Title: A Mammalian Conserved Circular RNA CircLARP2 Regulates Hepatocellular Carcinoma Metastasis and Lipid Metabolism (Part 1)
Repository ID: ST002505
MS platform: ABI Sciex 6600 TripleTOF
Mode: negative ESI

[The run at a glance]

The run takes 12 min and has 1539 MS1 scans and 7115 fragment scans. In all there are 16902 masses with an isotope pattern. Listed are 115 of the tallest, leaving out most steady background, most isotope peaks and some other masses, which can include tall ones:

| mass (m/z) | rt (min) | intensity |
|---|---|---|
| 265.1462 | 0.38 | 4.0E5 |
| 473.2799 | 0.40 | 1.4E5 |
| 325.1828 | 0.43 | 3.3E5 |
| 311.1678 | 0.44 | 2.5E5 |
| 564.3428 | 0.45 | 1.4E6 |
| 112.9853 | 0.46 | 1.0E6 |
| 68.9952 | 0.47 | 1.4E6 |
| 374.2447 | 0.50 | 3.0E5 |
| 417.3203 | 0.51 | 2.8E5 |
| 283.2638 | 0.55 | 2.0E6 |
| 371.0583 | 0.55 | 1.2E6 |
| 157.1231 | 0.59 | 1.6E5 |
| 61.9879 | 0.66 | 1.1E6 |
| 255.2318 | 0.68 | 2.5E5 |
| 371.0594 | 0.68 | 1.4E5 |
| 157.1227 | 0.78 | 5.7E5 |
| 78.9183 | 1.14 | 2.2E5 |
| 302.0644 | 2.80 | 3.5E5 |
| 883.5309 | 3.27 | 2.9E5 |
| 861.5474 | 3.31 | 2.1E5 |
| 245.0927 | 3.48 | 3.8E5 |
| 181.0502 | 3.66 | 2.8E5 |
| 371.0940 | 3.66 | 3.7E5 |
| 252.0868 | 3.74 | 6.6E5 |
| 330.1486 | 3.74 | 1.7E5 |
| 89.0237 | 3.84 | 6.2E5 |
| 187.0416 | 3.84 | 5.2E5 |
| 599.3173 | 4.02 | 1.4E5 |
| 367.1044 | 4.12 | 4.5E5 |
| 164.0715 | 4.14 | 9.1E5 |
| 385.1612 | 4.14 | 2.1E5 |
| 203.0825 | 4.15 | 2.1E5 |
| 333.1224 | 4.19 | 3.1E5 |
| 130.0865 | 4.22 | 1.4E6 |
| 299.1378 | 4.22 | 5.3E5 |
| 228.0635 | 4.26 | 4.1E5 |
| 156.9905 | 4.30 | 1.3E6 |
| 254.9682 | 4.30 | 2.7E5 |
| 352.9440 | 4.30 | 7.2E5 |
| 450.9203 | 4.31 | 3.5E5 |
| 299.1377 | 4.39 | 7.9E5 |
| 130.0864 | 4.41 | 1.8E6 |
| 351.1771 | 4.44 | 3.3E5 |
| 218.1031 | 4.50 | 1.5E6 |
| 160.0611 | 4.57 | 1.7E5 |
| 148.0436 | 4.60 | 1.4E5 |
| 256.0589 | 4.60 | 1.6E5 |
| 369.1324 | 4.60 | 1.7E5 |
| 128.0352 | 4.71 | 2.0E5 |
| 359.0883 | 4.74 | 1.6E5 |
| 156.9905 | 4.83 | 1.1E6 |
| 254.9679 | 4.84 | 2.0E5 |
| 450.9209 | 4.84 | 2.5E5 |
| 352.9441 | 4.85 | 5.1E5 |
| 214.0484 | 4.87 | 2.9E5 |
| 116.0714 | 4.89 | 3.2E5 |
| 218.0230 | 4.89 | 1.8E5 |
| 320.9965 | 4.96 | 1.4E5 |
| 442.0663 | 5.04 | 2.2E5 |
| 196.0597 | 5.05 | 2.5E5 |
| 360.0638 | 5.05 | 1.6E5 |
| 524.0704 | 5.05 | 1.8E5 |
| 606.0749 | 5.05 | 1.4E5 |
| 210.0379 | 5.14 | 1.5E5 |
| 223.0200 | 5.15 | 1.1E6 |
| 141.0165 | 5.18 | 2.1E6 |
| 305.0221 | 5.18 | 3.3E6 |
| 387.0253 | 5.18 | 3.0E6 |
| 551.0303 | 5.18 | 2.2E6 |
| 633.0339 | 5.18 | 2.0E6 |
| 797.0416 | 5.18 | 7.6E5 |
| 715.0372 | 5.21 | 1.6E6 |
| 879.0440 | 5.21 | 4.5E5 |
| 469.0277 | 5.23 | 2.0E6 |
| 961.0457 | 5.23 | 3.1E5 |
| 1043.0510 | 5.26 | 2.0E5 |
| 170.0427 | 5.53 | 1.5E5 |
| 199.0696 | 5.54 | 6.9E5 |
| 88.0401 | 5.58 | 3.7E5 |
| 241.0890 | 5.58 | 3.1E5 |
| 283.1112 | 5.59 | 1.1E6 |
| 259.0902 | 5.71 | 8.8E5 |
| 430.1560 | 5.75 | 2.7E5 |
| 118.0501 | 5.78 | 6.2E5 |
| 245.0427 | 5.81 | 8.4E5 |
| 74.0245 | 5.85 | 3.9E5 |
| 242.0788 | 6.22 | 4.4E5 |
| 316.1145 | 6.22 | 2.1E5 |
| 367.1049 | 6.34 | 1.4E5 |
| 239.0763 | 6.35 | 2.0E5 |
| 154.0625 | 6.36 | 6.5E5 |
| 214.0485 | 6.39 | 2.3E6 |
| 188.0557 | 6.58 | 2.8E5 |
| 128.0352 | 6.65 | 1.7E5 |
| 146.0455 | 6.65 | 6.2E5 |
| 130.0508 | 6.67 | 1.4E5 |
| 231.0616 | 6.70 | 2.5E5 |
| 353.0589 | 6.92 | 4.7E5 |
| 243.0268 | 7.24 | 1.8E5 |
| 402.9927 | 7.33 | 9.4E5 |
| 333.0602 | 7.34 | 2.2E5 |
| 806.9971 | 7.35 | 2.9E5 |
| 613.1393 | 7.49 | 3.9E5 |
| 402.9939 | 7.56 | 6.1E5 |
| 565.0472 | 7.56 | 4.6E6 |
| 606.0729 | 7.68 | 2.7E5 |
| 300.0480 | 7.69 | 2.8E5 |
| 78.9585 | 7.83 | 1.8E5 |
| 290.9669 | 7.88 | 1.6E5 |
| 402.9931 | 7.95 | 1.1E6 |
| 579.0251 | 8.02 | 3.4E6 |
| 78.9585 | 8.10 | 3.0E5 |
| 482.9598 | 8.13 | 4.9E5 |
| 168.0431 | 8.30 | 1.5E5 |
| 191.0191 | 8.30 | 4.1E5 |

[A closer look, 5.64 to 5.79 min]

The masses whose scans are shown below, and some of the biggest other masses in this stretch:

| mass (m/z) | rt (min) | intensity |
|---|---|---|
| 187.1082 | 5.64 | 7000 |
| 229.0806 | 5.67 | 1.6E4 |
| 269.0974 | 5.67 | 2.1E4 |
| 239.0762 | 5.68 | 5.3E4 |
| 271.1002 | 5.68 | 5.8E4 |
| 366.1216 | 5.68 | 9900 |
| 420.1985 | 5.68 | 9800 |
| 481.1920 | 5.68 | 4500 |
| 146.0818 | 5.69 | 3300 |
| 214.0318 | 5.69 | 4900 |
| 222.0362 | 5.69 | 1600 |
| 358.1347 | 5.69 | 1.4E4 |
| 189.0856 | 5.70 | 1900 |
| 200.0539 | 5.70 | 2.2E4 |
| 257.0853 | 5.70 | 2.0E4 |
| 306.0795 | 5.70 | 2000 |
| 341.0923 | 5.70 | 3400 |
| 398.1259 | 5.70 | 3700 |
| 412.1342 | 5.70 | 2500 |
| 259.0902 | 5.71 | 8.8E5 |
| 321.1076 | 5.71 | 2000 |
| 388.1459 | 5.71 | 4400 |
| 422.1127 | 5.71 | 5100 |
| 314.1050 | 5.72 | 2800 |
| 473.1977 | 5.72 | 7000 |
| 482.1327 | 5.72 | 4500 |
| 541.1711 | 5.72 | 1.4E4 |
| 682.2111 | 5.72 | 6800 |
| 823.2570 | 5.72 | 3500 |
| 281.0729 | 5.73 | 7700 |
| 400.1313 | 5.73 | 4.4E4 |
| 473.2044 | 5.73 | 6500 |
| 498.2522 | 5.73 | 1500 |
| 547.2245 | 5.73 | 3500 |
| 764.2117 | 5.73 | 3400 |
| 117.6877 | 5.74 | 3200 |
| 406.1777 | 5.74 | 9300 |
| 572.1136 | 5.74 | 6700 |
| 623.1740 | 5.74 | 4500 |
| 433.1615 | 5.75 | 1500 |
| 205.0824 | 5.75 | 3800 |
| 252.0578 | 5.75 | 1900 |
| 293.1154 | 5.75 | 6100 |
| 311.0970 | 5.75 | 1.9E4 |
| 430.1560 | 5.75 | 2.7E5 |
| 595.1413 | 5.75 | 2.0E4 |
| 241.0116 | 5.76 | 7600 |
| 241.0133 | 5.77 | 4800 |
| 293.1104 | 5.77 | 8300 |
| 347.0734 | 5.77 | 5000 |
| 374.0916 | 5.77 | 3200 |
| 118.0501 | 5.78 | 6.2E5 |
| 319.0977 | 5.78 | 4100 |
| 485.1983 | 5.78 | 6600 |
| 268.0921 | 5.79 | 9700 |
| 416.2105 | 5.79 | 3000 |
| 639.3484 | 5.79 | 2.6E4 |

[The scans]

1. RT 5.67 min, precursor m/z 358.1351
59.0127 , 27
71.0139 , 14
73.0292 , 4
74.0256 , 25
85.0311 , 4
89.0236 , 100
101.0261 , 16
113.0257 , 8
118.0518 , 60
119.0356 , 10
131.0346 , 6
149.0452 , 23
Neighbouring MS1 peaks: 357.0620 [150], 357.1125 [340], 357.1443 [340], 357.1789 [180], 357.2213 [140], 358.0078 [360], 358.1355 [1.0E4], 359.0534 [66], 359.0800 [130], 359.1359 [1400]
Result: The ion is C12H24NO11-. Confidence 0.91.
Peaks: 59.0127 C2H3O2-; 71.0139 C3H3O2-; 74.0256 C2H4NO2-; 89.0236 C3H5O3-; 113.0257 C5H5O3-; 118.0518 C4H8NO3-; 119.0356 C4H7O4-; 131.0346 C5H7O4-; 149.0452 C5H9O5-

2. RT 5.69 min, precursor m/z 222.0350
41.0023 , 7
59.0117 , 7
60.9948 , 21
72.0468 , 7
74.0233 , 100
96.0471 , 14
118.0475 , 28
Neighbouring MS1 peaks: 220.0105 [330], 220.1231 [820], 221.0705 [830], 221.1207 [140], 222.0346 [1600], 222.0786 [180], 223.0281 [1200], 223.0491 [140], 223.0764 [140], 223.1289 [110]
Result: Low-mass fragments fit 41.0023 C2HO-.

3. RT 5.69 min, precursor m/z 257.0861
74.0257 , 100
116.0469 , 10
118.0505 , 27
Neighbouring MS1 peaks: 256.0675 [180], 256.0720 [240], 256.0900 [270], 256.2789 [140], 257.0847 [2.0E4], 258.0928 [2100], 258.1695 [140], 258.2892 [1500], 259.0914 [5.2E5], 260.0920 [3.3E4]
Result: Best ion formula, uncertain: C8H17O9-. Another ion of the same compound would help confirm this. Much of the strong signal is not assigned to this ion.

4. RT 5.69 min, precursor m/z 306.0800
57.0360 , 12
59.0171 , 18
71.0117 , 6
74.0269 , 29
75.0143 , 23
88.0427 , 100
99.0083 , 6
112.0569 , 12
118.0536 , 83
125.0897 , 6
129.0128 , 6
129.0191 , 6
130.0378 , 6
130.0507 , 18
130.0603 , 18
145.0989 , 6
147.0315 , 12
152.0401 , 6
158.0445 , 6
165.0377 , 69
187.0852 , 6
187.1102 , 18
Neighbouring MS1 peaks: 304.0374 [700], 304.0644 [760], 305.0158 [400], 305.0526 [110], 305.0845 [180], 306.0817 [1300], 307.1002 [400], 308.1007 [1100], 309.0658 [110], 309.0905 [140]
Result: Best ion formula, uncertain: C11H16NO9-. Possibly formed in the source. Much of the strong signal is not assigned to this ion.

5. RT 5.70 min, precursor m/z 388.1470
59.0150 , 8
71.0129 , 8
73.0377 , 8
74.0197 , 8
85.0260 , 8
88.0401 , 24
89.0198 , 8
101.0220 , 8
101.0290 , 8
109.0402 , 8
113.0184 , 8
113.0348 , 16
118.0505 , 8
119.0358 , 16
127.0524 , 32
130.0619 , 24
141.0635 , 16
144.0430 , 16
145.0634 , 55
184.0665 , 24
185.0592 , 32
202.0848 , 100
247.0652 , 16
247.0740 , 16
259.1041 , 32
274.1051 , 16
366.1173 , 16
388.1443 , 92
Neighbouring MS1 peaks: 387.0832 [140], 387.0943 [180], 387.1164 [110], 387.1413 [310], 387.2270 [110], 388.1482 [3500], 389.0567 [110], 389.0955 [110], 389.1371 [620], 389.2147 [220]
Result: Best ion formula, uncertain: C14H22N5O8-. Confidence 0.59.
Candidates for C14H23N5O8 [M-H]-, with the chance of each: NCC(=O)NC(CCC(=O)NCC(=O)NC(CCC(N)=O)C(=O)O)C(=O)O: 14%; CC(NC(=O)CNC(=O)CNC(=O)CNC(=O)C(N)CCC(=O)O)C(=O)O (in silico): 3%; other: 83%
Peaks: 59.0150 C2H3O2-; 71.0129 C3H3O2-; 88.0401 C3H6NO2-; 109.0402 C5H5N2O-; 113.0348 C4H5N2O2-; 118.0505 C4H8NO3-; 127.0524 C5H7N2O2-; 130.0619 C4H8N3O2-; 247.0740 C12H11N2O4-; 259.1041 C9H15N4O5-; 274.1051 C10H16N3O6-; 388.1443 C14H22N5O8- precursor

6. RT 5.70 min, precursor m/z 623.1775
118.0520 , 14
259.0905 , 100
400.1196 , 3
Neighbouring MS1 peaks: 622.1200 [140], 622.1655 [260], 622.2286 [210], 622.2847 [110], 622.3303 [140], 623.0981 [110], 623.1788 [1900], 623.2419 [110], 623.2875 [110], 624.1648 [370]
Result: Ranked ion formulas (unconfirmed): C24H35N2O15S-, score 0.13.

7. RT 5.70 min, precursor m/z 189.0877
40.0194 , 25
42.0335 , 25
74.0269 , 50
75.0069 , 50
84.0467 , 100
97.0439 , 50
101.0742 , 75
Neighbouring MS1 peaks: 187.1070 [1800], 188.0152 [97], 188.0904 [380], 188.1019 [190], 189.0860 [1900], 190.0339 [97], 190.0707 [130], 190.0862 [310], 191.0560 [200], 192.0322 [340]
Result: Best ion formula, uncertain: C7H13N2O4-. Much of the strong signal is not assigned to this ion.

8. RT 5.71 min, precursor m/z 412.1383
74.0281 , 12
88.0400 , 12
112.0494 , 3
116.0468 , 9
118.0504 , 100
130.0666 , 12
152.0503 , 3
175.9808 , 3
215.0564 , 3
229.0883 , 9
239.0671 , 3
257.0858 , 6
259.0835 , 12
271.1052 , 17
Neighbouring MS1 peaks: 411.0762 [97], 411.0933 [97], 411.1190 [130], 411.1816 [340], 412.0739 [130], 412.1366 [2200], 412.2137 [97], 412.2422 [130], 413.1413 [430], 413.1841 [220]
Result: Low-mass fragments fit 130.0666 C9H8N-, 118.0504 C4H8NO3-, 88.0400 C3H6NO2-. Ranked ion formulas (unconfirmed): C15H27NO10P-, score 0.34.

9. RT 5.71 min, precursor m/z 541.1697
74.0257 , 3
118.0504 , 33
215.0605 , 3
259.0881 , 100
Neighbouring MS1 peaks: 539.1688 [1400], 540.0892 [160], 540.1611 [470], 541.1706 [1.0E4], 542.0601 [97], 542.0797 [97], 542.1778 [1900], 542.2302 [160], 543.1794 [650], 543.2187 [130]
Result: Low-mass fragments fit 118.0504 C4H8NO3-. Ranked ion formulas (unconfirmed): C23H29N2O13-, score 0.22.

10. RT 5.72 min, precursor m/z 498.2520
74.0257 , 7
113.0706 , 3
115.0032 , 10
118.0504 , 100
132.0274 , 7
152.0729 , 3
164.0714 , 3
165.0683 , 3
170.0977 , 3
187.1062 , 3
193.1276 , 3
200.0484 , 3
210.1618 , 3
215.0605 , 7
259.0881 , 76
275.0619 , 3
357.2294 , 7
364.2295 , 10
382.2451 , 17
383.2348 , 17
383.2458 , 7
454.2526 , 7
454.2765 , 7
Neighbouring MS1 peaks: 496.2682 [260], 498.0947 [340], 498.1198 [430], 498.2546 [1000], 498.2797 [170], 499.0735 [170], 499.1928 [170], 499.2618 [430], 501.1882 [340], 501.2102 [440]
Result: Low-mass fragments fit 118.0504 C4H8NO3-, 115.0032 C4H3O4-, 74.0257 C2H4NO2-.

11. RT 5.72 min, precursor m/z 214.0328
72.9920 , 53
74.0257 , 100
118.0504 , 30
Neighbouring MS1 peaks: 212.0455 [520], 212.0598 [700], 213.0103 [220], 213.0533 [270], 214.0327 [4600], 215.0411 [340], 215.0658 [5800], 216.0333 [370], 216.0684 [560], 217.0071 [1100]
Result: Low-mass fragments fit 118.0504 C4H8NO3-, 74.0257 C2H4NO2-, 72.9920 C2HO3-. Often a marker: 74.0257 (glycinate); isomers are possible.

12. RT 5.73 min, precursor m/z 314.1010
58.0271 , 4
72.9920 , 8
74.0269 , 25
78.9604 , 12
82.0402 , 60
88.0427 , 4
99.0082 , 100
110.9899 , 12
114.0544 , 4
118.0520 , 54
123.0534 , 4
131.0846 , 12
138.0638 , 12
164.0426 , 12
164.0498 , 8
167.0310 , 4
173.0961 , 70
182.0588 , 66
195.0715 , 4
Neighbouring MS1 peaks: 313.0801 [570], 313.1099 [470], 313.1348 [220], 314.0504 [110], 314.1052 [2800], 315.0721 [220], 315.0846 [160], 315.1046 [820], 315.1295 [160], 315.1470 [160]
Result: The ion is C12H16N3O7-. Confidence 0.99.
Peaks: 72.9920 C2HO3-; 82.0402 C3H4N3-; 99.0082 C4H3O3-; 118.0520 C4H8NO3-

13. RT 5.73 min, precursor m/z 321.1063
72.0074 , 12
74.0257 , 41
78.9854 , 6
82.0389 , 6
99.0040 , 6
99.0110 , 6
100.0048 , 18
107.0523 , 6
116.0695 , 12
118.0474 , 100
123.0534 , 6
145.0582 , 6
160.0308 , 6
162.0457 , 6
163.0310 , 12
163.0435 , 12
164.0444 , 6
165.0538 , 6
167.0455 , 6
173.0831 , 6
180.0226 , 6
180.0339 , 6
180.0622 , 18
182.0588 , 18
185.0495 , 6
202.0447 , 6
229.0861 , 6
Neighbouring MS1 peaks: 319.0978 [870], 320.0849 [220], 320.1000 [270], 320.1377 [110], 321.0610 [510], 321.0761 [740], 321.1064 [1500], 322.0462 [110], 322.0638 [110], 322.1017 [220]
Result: Low-mass fragments fit 100.0048 C3H2NO3-, 74.0257 C2H4NO2-. Often a marker: 74.0257 (glycinate); isomers are possible.

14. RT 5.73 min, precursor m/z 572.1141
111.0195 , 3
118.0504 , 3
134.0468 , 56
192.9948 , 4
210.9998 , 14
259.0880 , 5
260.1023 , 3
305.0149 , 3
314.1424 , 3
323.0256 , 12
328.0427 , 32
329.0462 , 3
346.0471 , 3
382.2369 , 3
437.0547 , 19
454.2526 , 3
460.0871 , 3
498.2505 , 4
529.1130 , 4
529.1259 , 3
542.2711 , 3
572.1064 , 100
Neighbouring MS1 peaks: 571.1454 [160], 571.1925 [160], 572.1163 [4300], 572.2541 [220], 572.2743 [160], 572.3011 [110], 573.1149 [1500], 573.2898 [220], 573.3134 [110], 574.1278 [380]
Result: Ranked ion formulas (unconfirmed): C18H27N3O16P-, score 0.27.

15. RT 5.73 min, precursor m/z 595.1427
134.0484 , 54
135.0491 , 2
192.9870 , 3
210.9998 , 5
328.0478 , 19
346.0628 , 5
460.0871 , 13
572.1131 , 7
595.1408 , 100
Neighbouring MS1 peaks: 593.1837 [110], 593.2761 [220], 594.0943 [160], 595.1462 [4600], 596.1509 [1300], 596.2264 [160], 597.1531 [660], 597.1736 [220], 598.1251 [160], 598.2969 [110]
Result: The ion is C20H24N10O10P-. Confidence 0.99. Likely class: Purine nucleotides.

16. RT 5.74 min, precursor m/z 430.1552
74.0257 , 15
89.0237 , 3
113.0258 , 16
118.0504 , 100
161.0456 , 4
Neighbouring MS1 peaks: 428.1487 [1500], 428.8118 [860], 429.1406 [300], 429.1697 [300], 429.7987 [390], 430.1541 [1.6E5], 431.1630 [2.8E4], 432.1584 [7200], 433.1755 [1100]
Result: Best ion formula, uncertain: C15H28NO13-. Confidence 0.50.
Peaks: 74.0257 C2H4NO2-; 113.0258 C5H5O3-; 118.0504 C4H8NO3-

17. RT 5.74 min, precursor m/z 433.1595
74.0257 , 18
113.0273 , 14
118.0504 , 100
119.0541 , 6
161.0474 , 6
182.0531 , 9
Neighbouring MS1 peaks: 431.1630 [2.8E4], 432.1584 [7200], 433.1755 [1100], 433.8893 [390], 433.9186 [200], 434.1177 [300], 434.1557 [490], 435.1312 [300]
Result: Low-mass fragments fit 118.0504 C4H8NO3-, 74.0257 C2H4NO2-. Often a marker: 74.0257 (glycinate); isomers are possible. Ranked ion formulas (unconfirmed): C25H25N2O3S-, score 0.21.

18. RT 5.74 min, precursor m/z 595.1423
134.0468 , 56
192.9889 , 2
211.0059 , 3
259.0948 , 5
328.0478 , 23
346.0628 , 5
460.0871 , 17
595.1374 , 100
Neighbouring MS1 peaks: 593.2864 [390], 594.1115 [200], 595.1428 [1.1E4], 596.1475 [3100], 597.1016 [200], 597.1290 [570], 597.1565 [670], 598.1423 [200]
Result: The ion is C20H24N10O10P-. Confidence 0.99. Likely class: Purine nucleotides.

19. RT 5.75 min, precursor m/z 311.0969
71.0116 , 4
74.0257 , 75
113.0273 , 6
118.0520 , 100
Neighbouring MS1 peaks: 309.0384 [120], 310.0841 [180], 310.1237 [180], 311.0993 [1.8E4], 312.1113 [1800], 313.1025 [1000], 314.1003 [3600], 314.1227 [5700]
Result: The ion is C11H19O10-. This scan alone may not settle the call. Much of the strong signal is not assigned to this ion.

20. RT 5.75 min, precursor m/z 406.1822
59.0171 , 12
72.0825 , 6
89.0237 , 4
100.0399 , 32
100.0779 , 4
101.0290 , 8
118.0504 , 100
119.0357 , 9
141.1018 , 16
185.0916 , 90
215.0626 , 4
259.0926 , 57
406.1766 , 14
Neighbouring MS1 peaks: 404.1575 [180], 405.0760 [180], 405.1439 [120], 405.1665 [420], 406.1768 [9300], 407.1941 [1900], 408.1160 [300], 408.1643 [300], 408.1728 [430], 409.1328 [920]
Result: C16H28N3O9-; most likely C16H29N3O9 as [M-H]-. No structure assigned. Confidence 0.82.
Peaks: 72.0825 C4H10N-; 89.0237 C3H5O3-; 100.0399 C4H6NO2-; 100.0779 C5H10NO-; 118.0504 C4H8NO3-; 119.0357 C4H7O4-; 259.0926 C10H15N2O6-

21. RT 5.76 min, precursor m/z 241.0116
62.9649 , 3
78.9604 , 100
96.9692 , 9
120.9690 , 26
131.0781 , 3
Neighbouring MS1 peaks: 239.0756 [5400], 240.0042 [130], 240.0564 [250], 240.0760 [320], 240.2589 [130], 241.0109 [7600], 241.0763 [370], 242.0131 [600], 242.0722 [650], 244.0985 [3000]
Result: C6H10O8P-; most likely C6H11O8P as [M-H]-. No structure assigned. Confidence 0.97.
Candidates for C6H11O8P [M-H]-, with the chance of each: O=P1(O)OC2OC(C(O)CO)C(O)C2O1: 16%; Inositol cyclic phosphate, O=P1(O)OC2C(O)C(O)C(O)C(O)C2O1: 10%; O=P1(O)OC2OC(CO)C(O)C(O)C2O1: 6%; other: 68%
Peaks: 78.9604 O3P-; 96.9692 H2O4P-; 120.9690 C2H2O4P-

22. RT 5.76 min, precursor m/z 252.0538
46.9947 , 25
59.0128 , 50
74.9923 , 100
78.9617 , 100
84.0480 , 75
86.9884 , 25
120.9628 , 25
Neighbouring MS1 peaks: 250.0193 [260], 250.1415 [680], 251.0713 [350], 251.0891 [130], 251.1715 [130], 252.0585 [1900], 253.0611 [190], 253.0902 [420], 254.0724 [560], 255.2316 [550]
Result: Best ion formula, uncertain: C8H14NO6S-. Much of the strong signal is not assigned to this ion.

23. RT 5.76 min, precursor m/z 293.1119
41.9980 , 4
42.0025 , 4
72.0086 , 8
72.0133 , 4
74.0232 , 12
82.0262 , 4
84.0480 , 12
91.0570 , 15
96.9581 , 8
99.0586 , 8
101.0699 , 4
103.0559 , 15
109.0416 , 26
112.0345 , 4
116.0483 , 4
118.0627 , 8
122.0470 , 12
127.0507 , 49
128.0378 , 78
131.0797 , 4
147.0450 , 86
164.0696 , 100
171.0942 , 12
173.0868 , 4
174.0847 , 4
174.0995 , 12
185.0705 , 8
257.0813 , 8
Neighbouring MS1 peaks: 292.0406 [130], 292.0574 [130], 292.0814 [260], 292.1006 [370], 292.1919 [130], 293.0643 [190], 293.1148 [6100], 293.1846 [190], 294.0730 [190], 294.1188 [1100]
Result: Formula C14H18N2O5, ion [M-H]-. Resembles Glutamylphenylalanine (NC(CCC(=O)NC(Cc1ccccc1)C(=O)O)C(=O)O) but not peak for peak; possibly an isomer.
Peaks: 41.9980 CNO-; 72.0086 C2H2NO2-; 103.0559 C8H7-; 109.0416 C5H5N2O-; 122.0470 C3H8NO4-; 127.0507 C5H7N2O2-; 147.0450 C9H7O2-; 171.0942 C11H11N2-; 185.0705 C11H9N2O-

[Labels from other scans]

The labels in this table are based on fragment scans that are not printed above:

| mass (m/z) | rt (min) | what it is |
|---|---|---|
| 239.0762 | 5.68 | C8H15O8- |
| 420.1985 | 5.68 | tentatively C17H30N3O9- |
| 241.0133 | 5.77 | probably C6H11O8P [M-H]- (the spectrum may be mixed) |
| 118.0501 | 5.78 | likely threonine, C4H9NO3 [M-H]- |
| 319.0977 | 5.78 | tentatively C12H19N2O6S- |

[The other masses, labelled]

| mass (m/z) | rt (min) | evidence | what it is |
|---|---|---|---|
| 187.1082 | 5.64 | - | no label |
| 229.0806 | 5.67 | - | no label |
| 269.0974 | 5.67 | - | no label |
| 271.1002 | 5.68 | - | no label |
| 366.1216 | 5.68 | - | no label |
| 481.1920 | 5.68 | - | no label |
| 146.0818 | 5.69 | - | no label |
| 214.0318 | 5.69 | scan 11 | no label |
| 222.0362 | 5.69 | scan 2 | no label |
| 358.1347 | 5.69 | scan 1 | C12H24NO11- |
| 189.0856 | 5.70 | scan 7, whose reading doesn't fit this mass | no label |
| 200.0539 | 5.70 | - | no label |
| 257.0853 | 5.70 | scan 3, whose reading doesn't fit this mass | no label |
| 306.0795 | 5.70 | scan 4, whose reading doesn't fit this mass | no label |
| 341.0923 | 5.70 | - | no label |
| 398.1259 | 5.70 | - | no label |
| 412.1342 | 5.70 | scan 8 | no label |
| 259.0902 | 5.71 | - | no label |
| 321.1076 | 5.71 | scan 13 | no label |
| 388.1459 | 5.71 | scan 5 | tentatively C14H22N5O8- |
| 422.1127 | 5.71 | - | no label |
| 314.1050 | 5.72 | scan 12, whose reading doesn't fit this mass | no label |
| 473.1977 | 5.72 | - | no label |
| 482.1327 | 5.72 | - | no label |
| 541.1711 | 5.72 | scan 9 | no label |
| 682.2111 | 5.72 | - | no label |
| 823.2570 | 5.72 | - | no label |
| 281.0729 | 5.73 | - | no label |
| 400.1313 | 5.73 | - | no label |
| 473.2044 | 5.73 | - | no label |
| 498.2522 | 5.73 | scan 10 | no label |
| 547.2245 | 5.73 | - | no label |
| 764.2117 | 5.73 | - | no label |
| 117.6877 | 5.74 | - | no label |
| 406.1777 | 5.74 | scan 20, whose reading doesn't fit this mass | no label |
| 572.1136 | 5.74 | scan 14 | no label |
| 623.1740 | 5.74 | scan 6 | no label |
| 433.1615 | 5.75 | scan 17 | no label |
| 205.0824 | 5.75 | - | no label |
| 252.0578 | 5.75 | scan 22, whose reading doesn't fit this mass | no label |
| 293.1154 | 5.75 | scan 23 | tentatively Glutamylphenylalanine or an isomer, C14H18N2O5 [M-H]- |
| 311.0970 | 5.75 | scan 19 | probably C11H19O10- (the spectrum may be mixed), which with 347.0734 and 374.0916 fits [M-H]- of C11H20O10 |
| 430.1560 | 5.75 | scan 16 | tentatively C15H28NO13- |
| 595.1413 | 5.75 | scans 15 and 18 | C20H24N10O10P- |
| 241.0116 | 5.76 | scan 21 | probably C6H11O8P [M-H]- |
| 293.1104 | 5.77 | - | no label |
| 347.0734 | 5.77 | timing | probably [M+Cl]- of the molecule that gives 311.0970 (C11H20O10) |
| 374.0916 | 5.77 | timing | probably [M+NO3]- of the molecule that gives 311.0970 (C11H20O10) |
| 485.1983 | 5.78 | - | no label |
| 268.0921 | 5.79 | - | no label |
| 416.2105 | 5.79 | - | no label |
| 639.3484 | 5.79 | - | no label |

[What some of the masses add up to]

- At 5.75 min, 3 masses probably come from one molecule, C11H20O10: 311.0970 [M-H]-, 347.0734 [M+Cl]- and 374.0916 [M+NO3]-.